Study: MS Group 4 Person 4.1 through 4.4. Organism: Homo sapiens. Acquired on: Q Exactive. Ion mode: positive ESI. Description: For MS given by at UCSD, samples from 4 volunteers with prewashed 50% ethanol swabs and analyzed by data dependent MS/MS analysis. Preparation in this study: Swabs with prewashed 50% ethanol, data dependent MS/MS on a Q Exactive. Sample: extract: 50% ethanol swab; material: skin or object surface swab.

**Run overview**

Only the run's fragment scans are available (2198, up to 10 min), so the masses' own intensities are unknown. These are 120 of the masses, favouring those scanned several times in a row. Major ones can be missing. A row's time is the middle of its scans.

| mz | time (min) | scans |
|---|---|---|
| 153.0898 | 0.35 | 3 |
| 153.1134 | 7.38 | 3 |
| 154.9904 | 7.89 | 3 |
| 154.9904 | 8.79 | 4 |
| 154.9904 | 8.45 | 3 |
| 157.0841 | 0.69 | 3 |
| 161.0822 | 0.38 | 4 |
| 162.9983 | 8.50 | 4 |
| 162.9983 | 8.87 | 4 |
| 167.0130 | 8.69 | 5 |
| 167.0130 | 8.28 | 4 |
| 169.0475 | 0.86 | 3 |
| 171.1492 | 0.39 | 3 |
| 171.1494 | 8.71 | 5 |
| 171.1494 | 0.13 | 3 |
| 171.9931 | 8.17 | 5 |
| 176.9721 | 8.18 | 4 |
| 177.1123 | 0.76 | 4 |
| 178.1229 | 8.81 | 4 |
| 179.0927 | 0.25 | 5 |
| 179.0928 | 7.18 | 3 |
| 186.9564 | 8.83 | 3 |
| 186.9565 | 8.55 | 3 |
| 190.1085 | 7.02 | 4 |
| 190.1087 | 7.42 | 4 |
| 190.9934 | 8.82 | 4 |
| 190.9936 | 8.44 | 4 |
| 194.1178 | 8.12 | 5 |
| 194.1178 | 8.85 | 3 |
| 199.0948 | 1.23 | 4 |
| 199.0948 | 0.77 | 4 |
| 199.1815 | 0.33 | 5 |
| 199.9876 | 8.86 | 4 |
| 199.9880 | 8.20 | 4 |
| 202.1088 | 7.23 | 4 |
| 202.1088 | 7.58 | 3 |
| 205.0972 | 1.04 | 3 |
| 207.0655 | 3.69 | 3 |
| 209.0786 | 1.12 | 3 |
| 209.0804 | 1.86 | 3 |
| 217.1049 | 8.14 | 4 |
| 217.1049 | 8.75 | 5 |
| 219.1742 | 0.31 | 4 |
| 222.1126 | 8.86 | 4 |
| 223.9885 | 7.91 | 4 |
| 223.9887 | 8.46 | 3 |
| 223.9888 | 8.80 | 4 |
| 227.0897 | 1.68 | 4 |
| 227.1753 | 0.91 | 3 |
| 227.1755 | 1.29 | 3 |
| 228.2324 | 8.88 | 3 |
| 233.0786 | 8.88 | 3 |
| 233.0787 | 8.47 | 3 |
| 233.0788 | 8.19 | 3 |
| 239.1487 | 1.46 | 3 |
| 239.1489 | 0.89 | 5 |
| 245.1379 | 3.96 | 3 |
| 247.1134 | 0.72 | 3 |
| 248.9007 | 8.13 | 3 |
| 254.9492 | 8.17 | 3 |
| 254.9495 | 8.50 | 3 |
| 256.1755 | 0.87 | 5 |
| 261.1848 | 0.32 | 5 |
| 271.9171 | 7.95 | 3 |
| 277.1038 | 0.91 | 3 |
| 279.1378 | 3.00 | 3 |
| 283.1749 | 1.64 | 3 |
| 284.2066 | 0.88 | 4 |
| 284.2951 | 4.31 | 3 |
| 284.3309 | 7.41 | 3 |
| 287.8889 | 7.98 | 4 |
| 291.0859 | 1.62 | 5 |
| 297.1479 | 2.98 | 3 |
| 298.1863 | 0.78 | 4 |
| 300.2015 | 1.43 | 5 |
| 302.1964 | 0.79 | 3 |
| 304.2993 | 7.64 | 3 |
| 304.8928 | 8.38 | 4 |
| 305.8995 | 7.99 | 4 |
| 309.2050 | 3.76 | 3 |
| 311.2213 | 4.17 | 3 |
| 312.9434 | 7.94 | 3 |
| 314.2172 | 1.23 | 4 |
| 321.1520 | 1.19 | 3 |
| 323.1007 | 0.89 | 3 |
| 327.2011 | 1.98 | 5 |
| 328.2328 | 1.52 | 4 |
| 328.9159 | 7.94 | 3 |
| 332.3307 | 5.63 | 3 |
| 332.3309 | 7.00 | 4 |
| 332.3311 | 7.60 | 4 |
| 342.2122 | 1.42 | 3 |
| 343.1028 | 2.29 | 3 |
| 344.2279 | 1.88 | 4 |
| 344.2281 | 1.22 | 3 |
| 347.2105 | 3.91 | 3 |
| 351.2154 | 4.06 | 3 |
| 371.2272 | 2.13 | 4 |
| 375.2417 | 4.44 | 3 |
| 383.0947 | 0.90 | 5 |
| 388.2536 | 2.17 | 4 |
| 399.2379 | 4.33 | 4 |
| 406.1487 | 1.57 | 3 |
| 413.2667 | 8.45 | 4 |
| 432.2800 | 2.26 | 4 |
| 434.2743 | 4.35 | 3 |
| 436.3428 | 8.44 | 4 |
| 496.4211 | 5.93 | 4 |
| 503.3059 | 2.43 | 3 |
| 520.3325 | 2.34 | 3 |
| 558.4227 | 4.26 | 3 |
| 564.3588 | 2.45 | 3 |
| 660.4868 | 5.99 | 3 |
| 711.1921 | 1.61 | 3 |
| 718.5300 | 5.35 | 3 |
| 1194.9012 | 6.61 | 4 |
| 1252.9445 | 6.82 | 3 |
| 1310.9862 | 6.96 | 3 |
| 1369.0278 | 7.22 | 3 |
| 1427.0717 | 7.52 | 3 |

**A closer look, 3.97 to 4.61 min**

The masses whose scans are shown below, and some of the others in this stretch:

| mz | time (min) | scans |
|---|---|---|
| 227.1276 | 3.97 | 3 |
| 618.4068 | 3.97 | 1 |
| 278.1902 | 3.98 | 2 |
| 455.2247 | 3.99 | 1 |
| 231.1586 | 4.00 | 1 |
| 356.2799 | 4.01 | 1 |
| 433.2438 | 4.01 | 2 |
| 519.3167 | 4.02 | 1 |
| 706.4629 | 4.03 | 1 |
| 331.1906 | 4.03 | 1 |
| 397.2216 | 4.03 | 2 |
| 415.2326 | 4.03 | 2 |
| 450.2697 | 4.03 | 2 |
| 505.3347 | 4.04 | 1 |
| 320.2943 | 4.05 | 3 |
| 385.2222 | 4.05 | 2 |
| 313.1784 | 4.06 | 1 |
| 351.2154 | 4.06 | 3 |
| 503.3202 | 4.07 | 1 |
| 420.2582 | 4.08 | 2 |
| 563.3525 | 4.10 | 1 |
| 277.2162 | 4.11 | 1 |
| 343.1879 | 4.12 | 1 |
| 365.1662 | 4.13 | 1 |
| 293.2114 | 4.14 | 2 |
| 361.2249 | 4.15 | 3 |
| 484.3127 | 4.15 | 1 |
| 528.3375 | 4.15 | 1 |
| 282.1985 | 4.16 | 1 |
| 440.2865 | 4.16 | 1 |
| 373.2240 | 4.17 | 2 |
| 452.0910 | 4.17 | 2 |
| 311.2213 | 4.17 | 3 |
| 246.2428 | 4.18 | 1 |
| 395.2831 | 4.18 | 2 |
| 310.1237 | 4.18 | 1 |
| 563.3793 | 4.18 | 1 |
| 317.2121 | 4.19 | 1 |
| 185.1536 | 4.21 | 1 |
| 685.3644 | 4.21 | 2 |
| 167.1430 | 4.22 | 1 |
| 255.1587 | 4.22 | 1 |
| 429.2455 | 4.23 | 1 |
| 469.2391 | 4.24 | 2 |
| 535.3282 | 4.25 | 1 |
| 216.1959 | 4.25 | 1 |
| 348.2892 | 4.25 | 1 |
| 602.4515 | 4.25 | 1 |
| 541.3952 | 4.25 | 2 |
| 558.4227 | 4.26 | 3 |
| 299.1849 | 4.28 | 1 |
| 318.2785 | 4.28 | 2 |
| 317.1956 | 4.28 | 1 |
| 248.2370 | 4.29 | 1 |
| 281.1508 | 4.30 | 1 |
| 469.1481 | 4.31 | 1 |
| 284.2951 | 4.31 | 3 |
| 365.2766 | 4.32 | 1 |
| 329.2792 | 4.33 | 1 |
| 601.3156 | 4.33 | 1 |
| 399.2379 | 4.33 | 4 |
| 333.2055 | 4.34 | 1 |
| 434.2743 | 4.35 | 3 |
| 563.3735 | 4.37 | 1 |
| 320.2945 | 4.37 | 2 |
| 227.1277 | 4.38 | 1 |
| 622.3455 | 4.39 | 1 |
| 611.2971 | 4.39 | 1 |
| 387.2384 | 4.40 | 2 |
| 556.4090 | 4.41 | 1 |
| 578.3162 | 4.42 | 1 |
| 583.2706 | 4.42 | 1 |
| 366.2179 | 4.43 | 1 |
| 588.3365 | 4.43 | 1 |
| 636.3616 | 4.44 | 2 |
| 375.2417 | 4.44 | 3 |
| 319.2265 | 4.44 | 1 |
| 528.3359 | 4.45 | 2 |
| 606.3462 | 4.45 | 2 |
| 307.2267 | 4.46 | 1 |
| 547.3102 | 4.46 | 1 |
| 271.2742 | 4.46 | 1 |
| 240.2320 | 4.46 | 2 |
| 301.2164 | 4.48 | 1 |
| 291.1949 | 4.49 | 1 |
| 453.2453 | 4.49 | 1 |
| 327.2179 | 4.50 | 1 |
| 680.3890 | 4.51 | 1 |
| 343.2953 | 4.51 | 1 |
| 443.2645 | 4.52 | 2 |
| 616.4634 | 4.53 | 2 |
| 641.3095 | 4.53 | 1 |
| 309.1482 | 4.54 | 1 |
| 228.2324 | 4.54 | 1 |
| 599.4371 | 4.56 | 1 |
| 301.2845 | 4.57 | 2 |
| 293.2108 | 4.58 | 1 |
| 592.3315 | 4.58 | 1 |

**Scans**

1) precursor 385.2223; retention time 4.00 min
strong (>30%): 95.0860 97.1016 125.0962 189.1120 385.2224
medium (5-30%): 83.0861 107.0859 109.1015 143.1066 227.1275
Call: Best ion formula, uncertain: C20H33O7+. Another ion of the same compound would help confirm this. Confidence 0.86.
Fragment ions:
m/z 83.0861 C6H11+
m/z 95.0860 C7H11+
m/z 97.1016 C7H13+
m/z 107.0859 C8H11+
m/z 109.1015 C8H13+
m/z 125.0962 C8H13O+
m/z 143.1066 C8H15O2+
m/z 189.1120 C9H17O4+
m/z 227.1275 C12H19O4+
m/z 385.2224 C20H33O7+ precursor

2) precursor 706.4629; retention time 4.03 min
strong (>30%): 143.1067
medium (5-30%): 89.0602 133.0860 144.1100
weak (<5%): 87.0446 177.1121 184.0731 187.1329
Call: C32H68NO15+; most likely C32H64O15 as [M+NH4]+. No structure assigned. Confidence 0.99.
Ranked candidates for C32H64O15 [M+NH4]+:
CCCCCC(=O)OCCOCCOCCOCCOCCOCCOCCOCCOCCOCCOCCOCCOCCO (in silico), p=18%
other, p=82%
Fragment ions:
m/z 87.0446 C4H7O2+
m/z 89.0602 C4H9O2+
m/z 143.1067 C8H15O2+

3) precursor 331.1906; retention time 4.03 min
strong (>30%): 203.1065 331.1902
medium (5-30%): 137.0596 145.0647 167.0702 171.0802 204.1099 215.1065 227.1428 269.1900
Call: Composition C20H27O4+; not identified further. Confidence 1.00. Class: Prenol lipids.
Fragment ions:
m/z 137.0596 C8H9O2+
m/z 145.0647 C10H9O+
m/z 167.0702 C9H11O3+
m/z 171.0802 C12H11O+
m/z 203.1065 C13H15O2+
m/z 215.1065 C14H15O2+
m/z 227.1428 C16H19O+
m/z 269.1900 C19H25O+ (CH2O3 lost)
m/z 331.1902 C20H27O4+ precursor

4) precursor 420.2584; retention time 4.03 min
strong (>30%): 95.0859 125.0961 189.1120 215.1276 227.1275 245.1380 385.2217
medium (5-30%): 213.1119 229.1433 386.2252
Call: Best ion formula, uncertain: C20H38NO8+.
Fragment ions:
m/z 95.0859 C7H11+
m/z 125.0961 C8H13O+
m/z 189.1120 C9H17O4+
m/z 213.1119 C11H17O4+
m/z 215.1276 C11H19O4+
m/z 227.1275 C12H19O4+
m/z 229.1433 C12H21O4+
m/z 245.1380 C12H21O5+
m/z 385.2217 C20H33O7+ (H2O + NH3 lost)

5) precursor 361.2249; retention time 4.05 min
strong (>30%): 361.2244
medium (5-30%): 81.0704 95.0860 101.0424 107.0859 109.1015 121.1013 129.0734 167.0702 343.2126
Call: By mass alone: 121.1013 C9H13+, 109.1015 C8H13+, 107.0859 C8H11+, 95.0860 C7H11+, 81.0704 C6H9+. No confident formula. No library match.

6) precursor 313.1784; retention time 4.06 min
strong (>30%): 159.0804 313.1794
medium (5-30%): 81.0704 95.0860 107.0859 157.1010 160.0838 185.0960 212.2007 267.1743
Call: C20H25O3+; most likely C20H24O3 as [M+H]+. No structure assigned. Confidence 0.77.
Ranked candidates:
Cc1c2c(cc3occc13)C1(C)CCCC(C)(C(=O)O)C1CC2 as [M+H]+, p=11%
C=C(CO)c1ccc2c(c1)C(O)CC1C(C)(C(=O)O)CCCC21C as [M+H-H2O]+, p=3%
other, p=86%
Fragment ions:
m/z 81.0704 C6H9+
m/z 95.0860 C7H11+
m/z 107.0859 C8H11+
m/z 157.1010 C12H13+
m/z 159.0804 C11H11O+
m/z 185.0960 C13H13O+
m/z 267.1743 C19H23O+ (CH2O2 lost)
m/z 313.1794 C20H25O3+ precursor

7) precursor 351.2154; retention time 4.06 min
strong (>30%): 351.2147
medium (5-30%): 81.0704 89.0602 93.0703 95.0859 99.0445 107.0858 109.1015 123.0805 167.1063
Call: C20H31O5+; most likely C20H30O5 as [M+H]+. No structure assigned. Confidence 0.77.
Fragment ions:
m/z 81.0704 C6H9+
m/z 93.0703 C7H9+
m/z 95.0859 C7H11+
m/z 99.0445 C5H7O2+
m/z 107.0858 C8H11+
m/z 109.1015 C8H13+
m/z 123.0805 C8H11O+
m/z 167.1063 C10H15O2+
m/z 351.2147 C20H31O5+ precursor

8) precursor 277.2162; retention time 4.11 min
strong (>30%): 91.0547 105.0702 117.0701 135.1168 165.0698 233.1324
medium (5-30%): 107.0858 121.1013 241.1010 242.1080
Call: By mass alone: 135.1168 C10H15+, 121.1013 C9H13+, 117.0701 C9H9+, 107.0858 C8H11+, 105.0702 C8H9+, 91.0547 C7H7+. No confident formula. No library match.

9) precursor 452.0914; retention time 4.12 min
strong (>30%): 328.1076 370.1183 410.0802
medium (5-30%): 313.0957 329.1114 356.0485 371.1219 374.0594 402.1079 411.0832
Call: [M+H]+ of C22H17N3O6S; a weak lead is CC(=O)Nc1ccc(Nc2cc(S(=O)(=O)O)c(N)c3c2C(=O)c2ccccc2C3=O)cc1 or something close to it. Confidence 0.50.
Ranked candidates for C22H17N3O6S [M+H]+:
CC(=O)Nc1ccc(Nc2cc(S(=O)(=O)O)c(N)c3c2C(=O)c2ccccc2C3=O)cc1, p=18%
CC(=O)Nc1cccc(Nc2cc(S(=O)(=O)O)c(N)c3c2C(=O)c2ccccc2C3=O)c1, p=14%
other, p=68%
Fragment ions:
m/z 313.0957 C20H13N2O2+
m/z 328.1076 C20H14N3O2+
m/z 370.1183 C22H16N3O3+ (H2O3S lost)
m/z 374.0594 C20H12N3O3S+ (C2H6O3 lost)
m/z 402.1079 C22H16N3O5+ (H2OS lost)
m/z 410.0802 C20H16N3O5S+ (C2H2O lost)

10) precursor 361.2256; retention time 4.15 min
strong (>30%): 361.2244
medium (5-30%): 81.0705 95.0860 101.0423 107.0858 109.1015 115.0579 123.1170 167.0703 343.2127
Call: By mass alone: 123.1170 C9H15+, 109.1015 C8H13+, 107.0858 C8H11+, 95.0860 C7H11+, 81.0705 C6H9+. No confident formula. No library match.

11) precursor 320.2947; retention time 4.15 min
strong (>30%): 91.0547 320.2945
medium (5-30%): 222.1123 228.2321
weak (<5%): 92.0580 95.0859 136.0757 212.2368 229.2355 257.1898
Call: C21H38NO+; most likely C21H37NO as [M+H]+. No structure assigned. Confidence 0.73.
Fragment ions:
m/z 91.0547 C7H7+
m/z 95.0859 C7H11+
m/z 136.0757 C8H10NO+
m/z 212.2368 C14H30N+
m/z 228.2321 C14H30NO+ (C7H8 lost)
m/z 320.2945 C21H38NO+ precursor

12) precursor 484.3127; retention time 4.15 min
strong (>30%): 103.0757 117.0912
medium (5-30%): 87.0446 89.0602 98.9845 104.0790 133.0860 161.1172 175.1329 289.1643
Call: C22H46NO10+; most likely C22H42O10 as [M+NH4]+. No structure assigned. Confidence 0.91.
Fragment ions:
m/z 87.0446 C4H7O2+
m/z 89.0602 C4H9O2+
m/z 103.0757 C5H11O2+
m/z 117.0912 C6H13O2+
m/z 161.1172 C8H17O3+
m/z 175.1329 C9H19O3+

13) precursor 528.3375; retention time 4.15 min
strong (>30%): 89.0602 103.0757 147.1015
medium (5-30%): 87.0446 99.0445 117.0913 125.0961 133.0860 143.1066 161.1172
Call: C24H50NO11+; most likely C24H46O11 as [M+NH4]+. No structure assigned. Confidence 0.88.
Fragment ions:
m/z 87.0446 C4H7O2+
m/z 89.0602 C4H9O2+
m/z 99.0445 C5H7O2+
m/z 103.0757 C5H11O2+
m/z 117.0913 C6H13O2+
m/z 125.0961 C8H13O+
m/z 143.1066 C8H15O2+
m/z 147.1015 C7H15O3+
m/z 161.1172 C8H17O3+

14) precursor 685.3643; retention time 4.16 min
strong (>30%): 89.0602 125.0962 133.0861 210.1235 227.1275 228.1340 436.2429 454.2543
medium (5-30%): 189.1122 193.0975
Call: By mass alone: 89.0602 C4H9O2+. No confident formula. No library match.

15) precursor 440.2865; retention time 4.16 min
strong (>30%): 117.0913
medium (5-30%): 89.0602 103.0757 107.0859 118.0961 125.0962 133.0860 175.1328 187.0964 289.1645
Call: C20H42NO9+; most likely C20H38O9 as [M+NH4]+. No structure assigned. Confidence 0.89.
Fragment ions:
m/z 89.0602 C4H9O2+
m/z 103.0757 C5H11O2+
m/z 107.0859 C8H11+
m/z 117.0913 C6H13O2+
m/z 125.0962 C8H13O+
m/z 175.1328 C9H19O3+
m/z 187.0964 C9H15O4+

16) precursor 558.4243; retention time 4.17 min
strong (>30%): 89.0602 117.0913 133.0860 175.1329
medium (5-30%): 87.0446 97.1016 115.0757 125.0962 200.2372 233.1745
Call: By mass alone: 97.1016 C7H13+, 89.0602 C4H9O2+, 87.0446 C4H7O2+. No confident formula. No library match.

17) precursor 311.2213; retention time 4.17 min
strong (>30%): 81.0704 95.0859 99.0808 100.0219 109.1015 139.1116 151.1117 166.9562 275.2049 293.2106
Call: Best ion formula, uncertain: C18H31O4+. Confidence 0.59.
Fragment ions:
m/z 81.0704 C6H9+
m/z 95.0859 C7H11+
m/z 99.0808 C6H11O+
m/z 109.1015 C8H13+
m/z 139.1116 C9H15O+
m/z 151.1117 C10H15O+
m/z 293.2106 C18H29O3+ (H2O lost)

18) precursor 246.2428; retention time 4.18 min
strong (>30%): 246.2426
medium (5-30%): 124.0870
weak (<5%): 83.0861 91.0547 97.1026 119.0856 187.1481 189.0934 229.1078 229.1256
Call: No confident formula. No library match.

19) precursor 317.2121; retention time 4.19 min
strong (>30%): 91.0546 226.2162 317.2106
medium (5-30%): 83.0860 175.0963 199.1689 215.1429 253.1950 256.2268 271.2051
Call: C20H29O3+; most likely C20H28O3 as [M+H]+. No structure assigned. Confidence 0.80.
Fragment ions:
m/z 83.0860 C6H11+
m/z 91.0546 C7H7+
m/z 199.1689 C12H23O2+
m/z 215.1429 C15H19O+
m/z 253.1950 C19H25+ (CH2O2 + H2O lost)
m/z 271.2051 C19H27O+ (CH2O2 lost)
m/z 317.2106 C20H29O3+ precursor

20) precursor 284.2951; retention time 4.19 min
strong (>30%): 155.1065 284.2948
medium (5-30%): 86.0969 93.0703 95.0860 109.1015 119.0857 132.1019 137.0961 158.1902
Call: Best ion formula, uncertain: C18H38NO+. This scan alone may not settle the call.

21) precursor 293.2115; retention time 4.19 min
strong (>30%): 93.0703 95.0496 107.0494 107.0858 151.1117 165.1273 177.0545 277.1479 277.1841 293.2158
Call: By mass alone: 107.0858 C8H11+, 95.0496 C6H7O+, 93.0703 C7H9+. No confident formula. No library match.

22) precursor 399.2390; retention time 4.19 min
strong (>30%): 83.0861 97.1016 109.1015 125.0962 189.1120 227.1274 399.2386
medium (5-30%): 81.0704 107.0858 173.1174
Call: C21H35O7+; most likely C21H34O7 as [M+H]+. No structure assigned. Confidence 0.71.
Fragment ions:
m/z 81.0704 C6H9+
m/z 83.0861 C6H11+
m/z 97.1016 C7H13+
m/z 107.0858 C8H11+
m/z 109.1015 C8H13+
m/z 125.0962 C8H13O+
m/z 173.1174 C9H17O3+
m/z 189.1120 C9H17O4+
m/z 227.1274 C12H19O4+
m/z 399.2386 C21H35O7+ precursor

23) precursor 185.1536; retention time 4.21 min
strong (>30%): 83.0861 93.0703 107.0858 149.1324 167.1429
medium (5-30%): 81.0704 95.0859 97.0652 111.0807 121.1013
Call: Likely delta-Undecalactone, CCCCCCC1CCCC(=O)O1 or a close isomer (C11H20O2, [M+H]+). Confidence 0.75. Class: Lactones.
Ranked candidates:
delta-Undecalactone, CCCCCCC1CCCC(=O)O1 as [M+H]+, p=24%
3S-hydroxy-undecanoic acid, CCCCCCCCC(O)CC(=O)O as [M+H-H2O]+, p=5%
gamma-Undecalactone, CCCCCCCC1CCC(=O)O1 as [M+H]+, p=5%
CCCCCCC1(C)CCC(=O)O1 as [M+H]+, p=4%
other, p=62%
Fragment ions:
m/z 81.0704 C6H9+
m/z 83.0861 C6H11+
m/z 93.0703 C7H9+
m/z 95.0859 C7H11+ (C4H10O2 lost)
m/z 97.0652 C6H9O+ (C5H12O lost)
m/z 107.0858 C8H11+
m/z 111.0807 C7H11O+ (C4H10O lost)
m/z 121.1013 C9H13+
m/z 149.1324 C11H17+ (2 H2O lost)
m/z 167.1429 C11H19O+ (H2O lost)

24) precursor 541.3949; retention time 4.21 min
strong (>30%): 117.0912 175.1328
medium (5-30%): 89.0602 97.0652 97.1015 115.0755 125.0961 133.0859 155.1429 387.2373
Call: By mass alone: 97.1015 C7H13+, 89.0602 C4H9O2+. Ranked ion formulas (unconfirmed): C27H57O10+ 0.41; C28H53N4O6+ 0.14. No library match. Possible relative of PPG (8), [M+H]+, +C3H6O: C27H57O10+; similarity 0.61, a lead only.

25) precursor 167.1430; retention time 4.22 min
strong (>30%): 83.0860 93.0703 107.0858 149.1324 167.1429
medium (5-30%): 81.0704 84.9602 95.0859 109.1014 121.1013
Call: Appears at about the same time as scan 23, and together they fit one molecule, C11H20O2, as [M+H]+ there and [M+H-H2O]+ here. The ion is then C11H19O+.
Fragment ions:
m/z 81.0704 C6H9+ (C5H10O lost)
m/z 83.0860 C6H11+ (C5H8O lost)
m/z 93.0703 C7H9+ (C4H10O lost)
m/z 95.0859 C7H11+ (C4H8O lost)
m/z 107.0858 C8H11+ (C3H8O lost)
m/z 109.1014 C8H13+ (C3H6O lost)
m/z 121.1013 C9H13+ (C2H6O lost)
m/z 149.1324 C11H17+ (H2O lost)
m/z 167.1429 C11H19O+ precursor

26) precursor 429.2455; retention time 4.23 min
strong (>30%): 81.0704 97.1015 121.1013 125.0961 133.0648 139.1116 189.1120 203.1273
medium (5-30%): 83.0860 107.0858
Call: Ranked ion formulas (unconfirmed): C22H37O8+ 0.53. Under C22H37O8+: assigned product ions: 203.1273 C10H19O4+, 189.1120 C9H17O4+, 139.1116 C9H15O+, 133.0648 C9H9O+, 125.0961 C8H13O+, 121.1013 C9H13+, 107.0858 C8H11+, 97.1015 C7H13+, 83.0860 C6H11+, 81.0704 C6H9+. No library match.

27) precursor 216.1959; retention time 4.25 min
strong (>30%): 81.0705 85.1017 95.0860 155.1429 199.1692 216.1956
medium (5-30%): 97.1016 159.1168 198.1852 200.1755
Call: Composition C12H26NO2+; not identified further. Confidence 1.00.
Fragment ions:
m/z 81.0705 C6H9+
m/z 85.1017 C6H13+
m/z 95.0860 C7H11+
m/z 97.1016 C7H13+
m/z 155.1429 C10H19O+ (C2H7NO lost)
m/z 198.1852 C12H24NO+ (H2O lost)
m/z 199.1692 C12H23O2+ (NH3 lost)
m/z 216.1956 C12H26NO2+ precursor

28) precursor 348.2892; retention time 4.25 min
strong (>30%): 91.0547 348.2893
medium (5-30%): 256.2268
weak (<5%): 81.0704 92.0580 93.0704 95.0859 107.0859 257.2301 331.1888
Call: C22H38NO2+; most likely C22H38NO2 as [M]+. No structure assigned. Confidence 0.94.
Ranked candidates for C22H38NO2 [M]+:
C[N+](C)(CCCCCCCCCCCCC(=O)O)Cc1ccccc1 (in silico), p=19%
other, p=81%
Fragment ions:
m/z 81.0704 C6H9+
m/z 91.0547 C7H7+
m/z 93.0704 C7H9+
m/z 95.0859 C7H11+
m/z 107.0859 C8H11+
m/z 256.2268 C15H30NO2+ (C7H8 lost)
m/z 348.2893 C22H38NO2+ precursor

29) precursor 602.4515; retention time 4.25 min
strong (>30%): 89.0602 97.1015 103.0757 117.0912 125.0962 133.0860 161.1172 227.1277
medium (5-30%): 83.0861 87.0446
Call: C29H64NO11+; most likely C29H60O11 as [M+NH4]+. No structure assigned. Confidence 0.92.
Ranked candidates for C29H60O11 [M+NH4]+:
CCCCCCCCCCCCC(OO)OCCOCCOCCOCCOCCOCCOCCOCCO, p=6%
OCCCCCCCCCCCOCCOCCOCCOCCOCCOCCOCCOCCOCCO (in silico), p=5%
CCCCCCCCCC(O)COCCOCCOCCOCCOCCOCCOCCOCCOCCO, p=5%
other, p=84%
Fragment ions:
m/z 83.0861 C6H11+
m/z 87.0446 C4H7O2+
m/z 89.0602 C4H9O2+
m/z 97.1015 C7H13+
m/z 103.0757 C5H11O2+
m/z 117.0912 C6H13O2+
m/z 125.0962 C8H13O+
m/z 161.1172 C8H17O3+
m/z 227.1277 C12H19O4+

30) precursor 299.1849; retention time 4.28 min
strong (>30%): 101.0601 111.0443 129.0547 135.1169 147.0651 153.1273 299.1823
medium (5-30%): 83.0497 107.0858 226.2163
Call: Composition C16H27O5+; not identified further. Confidence 1.00.
Fragment ions:
m/z 83.0497 C5H7O+
m/z 101.0601 C5H9O2+
m/z 107.0858 C8H11+
m/z 111.0443 C6H7O2+
m/z 129.0547 C6H9O3+
m/z 135.1169 C10H15+
m/z 147.0651 C6H11O4+
m/z 153.1273 C10H17O+
m/z 299.1823 C16H27O5+ precursor

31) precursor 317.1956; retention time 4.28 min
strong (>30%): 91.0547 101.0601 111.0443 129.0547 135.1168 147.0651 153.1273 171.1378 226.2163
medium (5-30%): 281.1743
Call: C16H29O6+; most likely C16H28O6 as [M+H]+. No structure assigned. Confidence 0.96.
Fragment ions:
m/z 91.0547 C7H7+
m/z 101.0601 C5H9O2+
m/z 111.0443 C6H7O2+
m/z 129.0547 C6H9O3+
m/z 135.1168 C10H15+
m/z 147.0651 C6H11O4+
m/z 153.1273 C10H17O+
m/z 171.1378 C10H19O2+
m/z 281.1743 C16H25O4+ (2 H2O lost)

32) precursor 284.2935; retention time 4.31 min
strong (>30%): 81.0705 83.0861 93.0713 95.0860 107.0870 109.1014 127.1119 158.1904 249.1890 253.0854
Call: By mass alone: 158.1904 C10H24N+, 83.0861 C6H11+, 81.0705 C6H9+. Ranked ion formulas (unconfirmed): C18H38NO+ 0.26. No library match.

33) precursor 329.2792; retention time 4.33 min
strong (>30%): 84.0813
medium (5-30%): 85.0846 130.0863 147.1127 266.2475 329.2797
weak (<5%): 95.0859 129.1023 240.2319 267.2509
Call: [M+H]+ of Lauroyl Lysine (C18H36N2O3); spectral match. CCCCCCCCCCCC(=O)NCCCCC(N)C(=O)O The spectrum does not separate it from Lys-C12:0.
Fragment ions:
m/z 84.0813 C5H10N+
m/z 129.1023 C6H13N2O+
m/z 130.0863 C6H12NO2+
m/z 147.1127 C6H15N2O2+
m/z 266.2475 C17H32NO+ (CH5NO2 lost)
m/z 329.2797 C18H37N2O3+ precursor

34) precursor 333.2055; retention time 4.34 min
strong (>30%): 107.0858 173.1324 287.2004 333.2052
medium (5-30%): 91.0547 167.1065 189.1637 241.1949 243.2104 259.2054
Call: Composition C20H29O4+; not identified further. Confidence 1.00. Class: Prenol lipids.
Fragment ions:
m/z 91.0547 C7H7+
m/z 107.0858 C8H11+
m/z 167.1065 C10H15O2+
m/z 173.1324 C13H17+
m/z 189.1637 C14H21+
m/z 241.1949 C18H25+ (C2H4O4 lost)
m/z 243.2104 C18H27+ (C2H2O4 lost)
m/z 259.2054 C18H27O+ (C2H2O3 lost)
m/z 287.2004 C19H27O2+ (CH2O2 lost)
m/z 333.2052 C20H29O4+ precursor

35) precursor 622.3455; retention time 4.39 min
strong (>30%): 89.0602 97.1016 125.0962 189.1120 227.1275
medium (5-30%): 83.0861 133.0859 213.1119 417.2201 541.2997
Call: By mass alone: 97.1016 C7H13+, 89.0602 C4H9O2+, 83.0861 C6H11+. No confident formula. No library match.

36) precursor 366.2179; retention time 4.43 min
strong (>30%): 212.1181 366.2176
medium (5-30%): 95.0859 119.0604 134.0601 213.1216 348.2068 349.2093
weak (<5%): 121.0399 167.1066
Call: Best ion formula, uncertain: C22H28N3O2+. Confidence 0.64.
Fragment ions:
m/z 95.0859 C7H11+
m/z 119.0604 C7H7N2+
m/z 121.0399 C6H5N2O+
m/z 134.0601 C8H8NO+
m/z 167.1066 C10H15O2+
m/z 212.1181 C13H14N3+
m/z 348.2068 C22H26N3O+ (H2O lost)
m/z 366.2176 C22H28N3O2+ precursor

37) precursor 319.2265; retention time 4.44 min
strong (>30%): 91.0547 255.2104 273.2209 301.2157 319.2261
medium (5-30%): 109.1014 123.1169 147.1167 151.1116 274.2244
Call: Composition C20H31O3+; not identified further. Confidence 1.00.
Fragment ions:
m/z 91.0547 C7H7+
m/z 109.1014 C8H13+
m/z 123.1169 C9H15+
m/z 147.1167 C11H15+
m/z 151.1116 C10H15O+
m/z 255.2104 C19H27+ (CH2O2 + H2O lost)
m/z 273.2209 C19H29O+ (CH2O2 lost)
m/z 301.2157 C20H29O2+ (H2O lost)
m/z 319.2261 C20H31O3+ precursor

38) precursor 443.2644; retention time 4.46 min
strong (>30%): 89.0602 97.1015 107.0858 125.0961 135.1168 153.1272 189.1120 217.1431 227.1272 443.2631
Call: Composition C23H39O8+; not identified further. Possibly formed in the source. Confidence 0.99.
Fragment ions:
m/z 89.0602 C4H9O2+
m/z 97.1015 C7H13+
m/z 107.0858 C8H11+
m/z 125.0961 C8H13O+
m/z 135.1168 C10H15+
m/z 153.1272 C10H17O+
m/z 189.1120 C9H17O4+
m/z 217.1431 C11H21O4+
m/z 227.1272 C12H19O4+
m/z 443.2631 C23H39O8+ precursor

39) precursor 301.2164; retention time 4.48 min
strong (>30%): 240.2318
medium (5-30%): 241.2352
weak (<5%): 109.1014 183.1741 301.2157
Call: Composition C20H29O2+; not identified further. Another ion of the same compound would help confirm this. Much of the strong signal is not assigned to this ion.

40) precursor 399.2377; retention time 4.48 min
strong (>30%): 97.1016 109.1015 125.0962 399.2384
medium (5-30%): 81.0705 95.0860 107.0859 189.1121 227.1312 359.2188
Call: Composition C21H35O7+; not identified further. Confidence 0.94.
Fragment ions:
m/z 81.0705 C6H9+
m/z 95.0860 C7H11+
m/z 97.1016 C7H13+
m/z 107.0859 C8H11+
m/z 109.1015 C8H13+
m/z 125.0962 C8H13O+
m/z 189.1121 C9H17O4+
m/z 399.2384 C21H35O7+ precursor

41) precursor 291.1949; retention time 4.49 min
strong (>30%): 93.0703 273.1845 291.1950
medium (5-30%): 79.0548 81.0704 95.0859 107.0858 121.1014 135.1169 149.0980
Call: Level 3: related to the [M+H]+ ion of 8-[3-oxo-2-[(E)-pent-2-enyl]cyclopenten-1-yl]octanoic acid, CCC=CCC1=C(CCCCCCCC(=O)O)CCC1=O, with -H2 (-2.0157 Da). So [M+H]+ of C18H26O3. The scaffold is a hypothesis.
Fragment ions:
m/z 79.0548 C6H7+
m/z 81.0704 C6H9+
m/z 93.0703 C7H9+
m/z 95.0859 C7H11+
m/z 107.0858 C8H11+
m/z 121.1014 C9H13+
m/z 135.1169 C10H15+
m/z 273.1845 C18H25O2+ (H2O lost)
m/z 291.1950 C18H27O3+ precursor

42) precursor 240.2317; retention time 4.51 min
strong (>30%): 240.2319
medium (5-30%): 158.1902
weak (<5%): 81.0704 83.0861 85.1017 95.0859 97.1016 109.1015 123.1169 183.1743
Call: Composition C15H30NO+; not identified further. Possibly formed in the source. Confidence 0.97.
Fragment ions:
m/z 81.0704 C6H9+
m/z 83.0861 C6H11+
m/z 85.1017 C6H13+
m/z 95.0859 C7H11+
m/z 97.1016 C7H13+
m/z 109.1015 C8H13+
m/z 123.1169 C9H15+
m/z 158.1902 C10H24N+ (C5H6O lost)
m/z 183.1743 C12H23O+ (C3H7N lost)
m/z 240.2319 C15H30NO+ precursor

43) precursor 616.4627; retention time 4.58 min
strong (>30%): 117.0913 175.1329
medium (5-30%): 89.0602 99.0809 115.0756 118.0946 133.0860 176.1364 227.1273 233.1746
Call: PPG (10), CC(O)COC(C)COC(C)COC(C)COC(C)COC(C)COC(C)COC(C)COC(C)COC(C)CO or a close isomer (C30H62O11, [M+NH4]+). Confidence 0.93. Class: Organooxygen compounds.
Ranked candidates for C30H62O11 [M+NH4]+:
PPG (10), CC(O)COC(C)COC(C)COC(C)COC(C)COC(C)COC(C)COC(C)COC(C)COC(C)CO, p=47%
CC(O)COC(C)COC(C)COC(C)COC(C)COCC(C)OCC(C)OCC(C)OCC(C)OCC(C)O, p=10%
other, p=43%
Fragment ions:
m/z 89.0602 C4H9O2+
m/z 99.0809 C6H11O+
m/z 115.0756 C6H11O2+
m/z 117.0913 C6H13O2+
m/z 175.1329 C9H19O3+
m/z 227.1273 C12H19O4+
m/z 233.1746 C12H25O4+

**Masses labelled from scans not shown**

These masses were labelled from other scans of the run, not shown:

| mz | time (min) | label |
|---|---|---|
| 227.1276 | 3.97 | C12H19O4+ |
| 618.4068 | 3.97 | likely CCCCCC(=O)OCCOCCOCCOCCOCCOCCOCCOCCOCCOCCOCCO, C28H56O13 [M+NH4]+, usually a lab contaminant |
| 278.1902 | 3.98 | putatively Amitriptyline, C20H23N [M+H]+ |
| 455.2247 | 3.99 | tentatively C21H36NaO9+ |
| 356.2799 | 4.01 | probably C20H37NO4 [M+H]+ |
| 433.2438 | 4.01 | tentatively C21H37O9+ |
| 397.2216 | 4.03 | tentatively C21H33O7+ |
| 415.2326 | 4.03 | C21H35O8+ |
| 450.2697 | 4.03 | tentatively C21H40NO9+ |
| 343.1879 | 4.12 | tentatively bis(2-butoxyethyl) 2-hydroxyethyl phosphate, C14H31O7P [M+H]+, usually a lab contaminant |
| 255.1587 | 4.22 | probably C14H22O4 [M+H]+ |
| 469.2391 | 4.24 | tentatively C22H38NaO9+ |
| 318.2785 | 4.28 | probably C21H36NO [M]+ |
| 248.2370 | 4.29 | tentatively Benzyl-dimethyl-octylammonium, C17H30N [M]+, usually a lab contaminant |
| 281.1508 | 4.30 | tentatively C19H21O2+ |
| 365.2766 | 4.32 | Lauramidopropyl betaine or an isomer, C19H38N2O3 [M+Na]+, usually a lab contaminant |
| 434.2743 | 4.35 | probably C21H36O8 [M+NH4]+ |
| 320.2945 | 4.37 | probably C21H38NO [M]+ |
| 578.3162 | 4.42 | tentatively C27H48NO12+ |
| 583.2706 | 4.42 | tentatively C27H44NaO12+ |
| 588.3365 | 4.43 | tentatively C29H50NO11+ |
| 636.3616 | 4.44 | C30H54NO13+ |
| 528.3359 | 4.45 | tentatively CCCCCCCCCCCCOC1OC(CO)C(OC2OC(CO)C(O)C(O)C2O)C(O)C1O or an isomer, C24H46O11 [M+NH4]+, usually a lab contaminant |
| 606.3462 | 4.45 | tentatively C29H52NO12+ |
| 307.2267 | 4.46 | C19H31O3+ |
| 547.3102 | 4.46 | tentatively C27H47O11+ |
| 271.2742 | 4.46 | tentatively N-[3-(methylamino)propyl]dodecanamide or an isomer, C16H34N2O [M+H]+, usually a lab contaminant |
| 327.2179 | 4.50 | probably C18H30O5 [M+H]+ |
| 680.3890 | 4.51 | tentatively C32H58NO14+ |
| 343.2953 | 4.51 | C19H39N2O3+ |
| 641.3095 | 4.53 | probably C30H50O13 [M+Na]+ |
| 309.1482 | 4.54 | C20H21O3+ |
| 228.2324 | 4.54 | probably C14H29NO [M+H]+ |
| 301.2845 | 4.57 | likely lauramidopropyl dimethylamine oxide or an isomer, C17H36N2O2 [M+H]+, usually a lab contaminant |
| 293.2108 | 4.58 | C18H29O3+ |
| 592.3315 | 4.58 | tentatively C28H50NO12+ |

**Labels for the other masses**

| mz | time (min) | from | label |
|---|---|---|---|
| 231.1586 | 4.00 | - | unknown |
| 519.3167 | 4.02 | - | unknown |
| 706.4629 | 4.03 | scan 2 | probably C32H64O15 [M+NH4]+, in a PEG-type series, so probably a contaminant |
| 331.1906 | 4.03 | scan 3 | C20H27O4+ |
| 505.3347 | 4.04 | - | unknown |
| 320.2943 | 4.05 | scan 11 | probably C21H37NO [M+H]+ |
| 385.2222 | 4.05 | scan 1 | tentatively C20H33O7+ |
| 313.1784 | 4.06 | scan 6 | probably C20H24O3 [M+H]+ |
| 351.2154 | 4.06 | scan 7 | probably C20H30O5 [M+H]+ |
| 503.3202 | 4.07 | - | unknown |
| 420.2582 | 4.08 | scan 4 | tentatively C20H38NO8+ |
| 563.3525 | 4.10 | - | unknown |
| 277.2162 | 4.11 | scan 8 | unknown |
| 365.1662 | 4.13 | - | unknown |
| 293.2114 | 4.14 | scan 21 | unknown |
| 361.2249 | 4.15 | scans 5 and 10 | unknown |
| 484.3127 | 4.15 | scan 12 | probably C22H42O10 [M+NH4]+ |
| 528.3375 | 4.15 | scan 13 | probably C24H46O11 [M+NH4]+ |
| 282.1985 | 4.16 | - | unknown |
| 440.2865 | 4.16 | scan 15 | probably C20H38O9 [M+NH4]+ |
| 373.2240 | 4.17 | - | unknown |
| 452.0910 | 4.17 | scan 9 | tentatively CC(=O)Nc1ccc(Nc2cc(S(=O)(=O)O)c(N)c3c2C(=O)c2ccccc2C3=O)cc1 or an isomer, C22H17N3O6S [M+H]+ |
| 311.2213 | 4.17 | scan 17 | tentatively C18H31O4+ |
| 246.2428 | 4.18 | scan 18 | unknown |
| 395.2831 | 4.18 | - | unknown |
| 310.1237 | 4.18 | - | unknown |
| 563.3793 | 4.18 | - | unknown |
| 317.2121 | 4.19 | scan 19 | probably C20H28O3 [M+H]+ |
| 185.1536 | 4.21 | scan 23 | likely delta-Undecalactone or an isomer, C11H20O2 [M+H]+ |
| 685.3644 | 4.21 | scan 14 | unknown |
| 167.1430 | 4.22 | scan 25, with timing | probably [M+H-H2O]+ of the molecule that gives 185.1536 (likely delta-Undecalactone or an isomer) |
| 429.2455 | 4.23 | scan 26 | unknown |
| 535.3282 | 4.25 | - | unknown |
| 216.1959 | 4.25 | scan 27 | C12H26NO2+ |
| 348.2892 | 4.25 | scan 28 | probably C22H38NO2 [M]+ |
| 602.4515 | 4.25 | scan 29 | probably C29H60O11 [M+NH4]+ |
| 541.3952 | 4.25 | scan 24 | unknown |
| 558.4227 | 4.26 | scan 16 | unknown |
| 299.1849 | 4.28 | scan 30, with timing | probably [M+H-H2O]+ of the molecule that gives 317.1956 (C16H28O6) |
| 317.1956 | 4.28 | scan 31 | probably C16H28O6 [M+H]+ |
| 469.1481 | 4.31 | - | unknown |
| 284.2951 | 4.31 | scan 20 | tentatively C18H38NO+ |
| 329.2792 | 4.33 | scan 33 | putatively Lauroyl Lysine or an isomer, C18H36N2O3 [M+H]+ |
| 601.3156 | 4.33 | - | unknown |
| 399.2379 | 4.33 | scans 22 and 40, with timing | probably [M+H-H2O]+ of the molecule that gives 434.2743 (C21H36O8) |
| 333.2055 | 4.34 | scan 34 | C20H29O4+ |
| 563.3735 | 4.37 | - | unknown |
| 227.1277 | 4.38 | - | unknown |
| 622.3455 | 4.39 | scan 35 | unknown |
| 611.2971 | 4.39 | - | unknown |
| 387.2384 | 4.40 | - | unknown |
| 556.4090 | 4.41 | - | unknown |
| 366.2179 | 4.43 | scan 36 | tentatively C22H28N3O2+ |
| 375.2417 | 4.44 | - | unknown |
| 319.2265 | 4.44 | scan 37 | C20H31O3+ |
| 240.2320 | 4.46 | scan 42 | C15H30NO+ |
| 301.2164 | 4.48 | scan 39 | probably C20H29O2+ (the spectrum may be mixed) |
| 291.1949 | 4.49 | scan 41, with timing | probably [M+H-2H2O]+ of the molecule that gives 327.2179 (C18H30O5) |
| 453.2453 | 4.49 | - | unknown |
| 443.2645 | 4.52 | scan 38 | C23H39O8+ |
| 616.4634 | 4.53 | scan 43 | PPG (10) or an isomer, C30H62O11 [M+NH4]+, usually a lab contaminant |
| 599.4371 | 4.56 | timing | probably [M+H]+ of the molecule that gives 616.4634 (PPG (10) or an isomer), usually a lab contaminant |

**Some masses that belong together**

- At 4.21 min, 2 masses probably come from one molecule, likely delta-Undecalactone or an isomer (C11H20O2): 185.1536 [M+H]+ and 167.1430 [M+H-H2O]+.
- At 4.28 min, 2 masses probably come from one molecule, C16H28O6: 317.1956 [M+H]+ and 299.1849 [M+H-H2O]+.
- At 4.35 min, 2 masses probably come from one molecule, C21H36O8: 434.2743 [M+NH4]+ and 399.2379 [M+H-H2O]+.
- At 4.50 min, 2 masses probably come from one molecule, C18H30O5: 327.2179 [M+H]+ and 291.1949 [M+H-2H2O]+.
- At 4.53 min, 2 masses probably come from one molecule, PPG (10) or an isomer (C30H62O11), usually a lab contaminant: 616.4634 [M+NH4]+ and 599.4371 [M+H]+.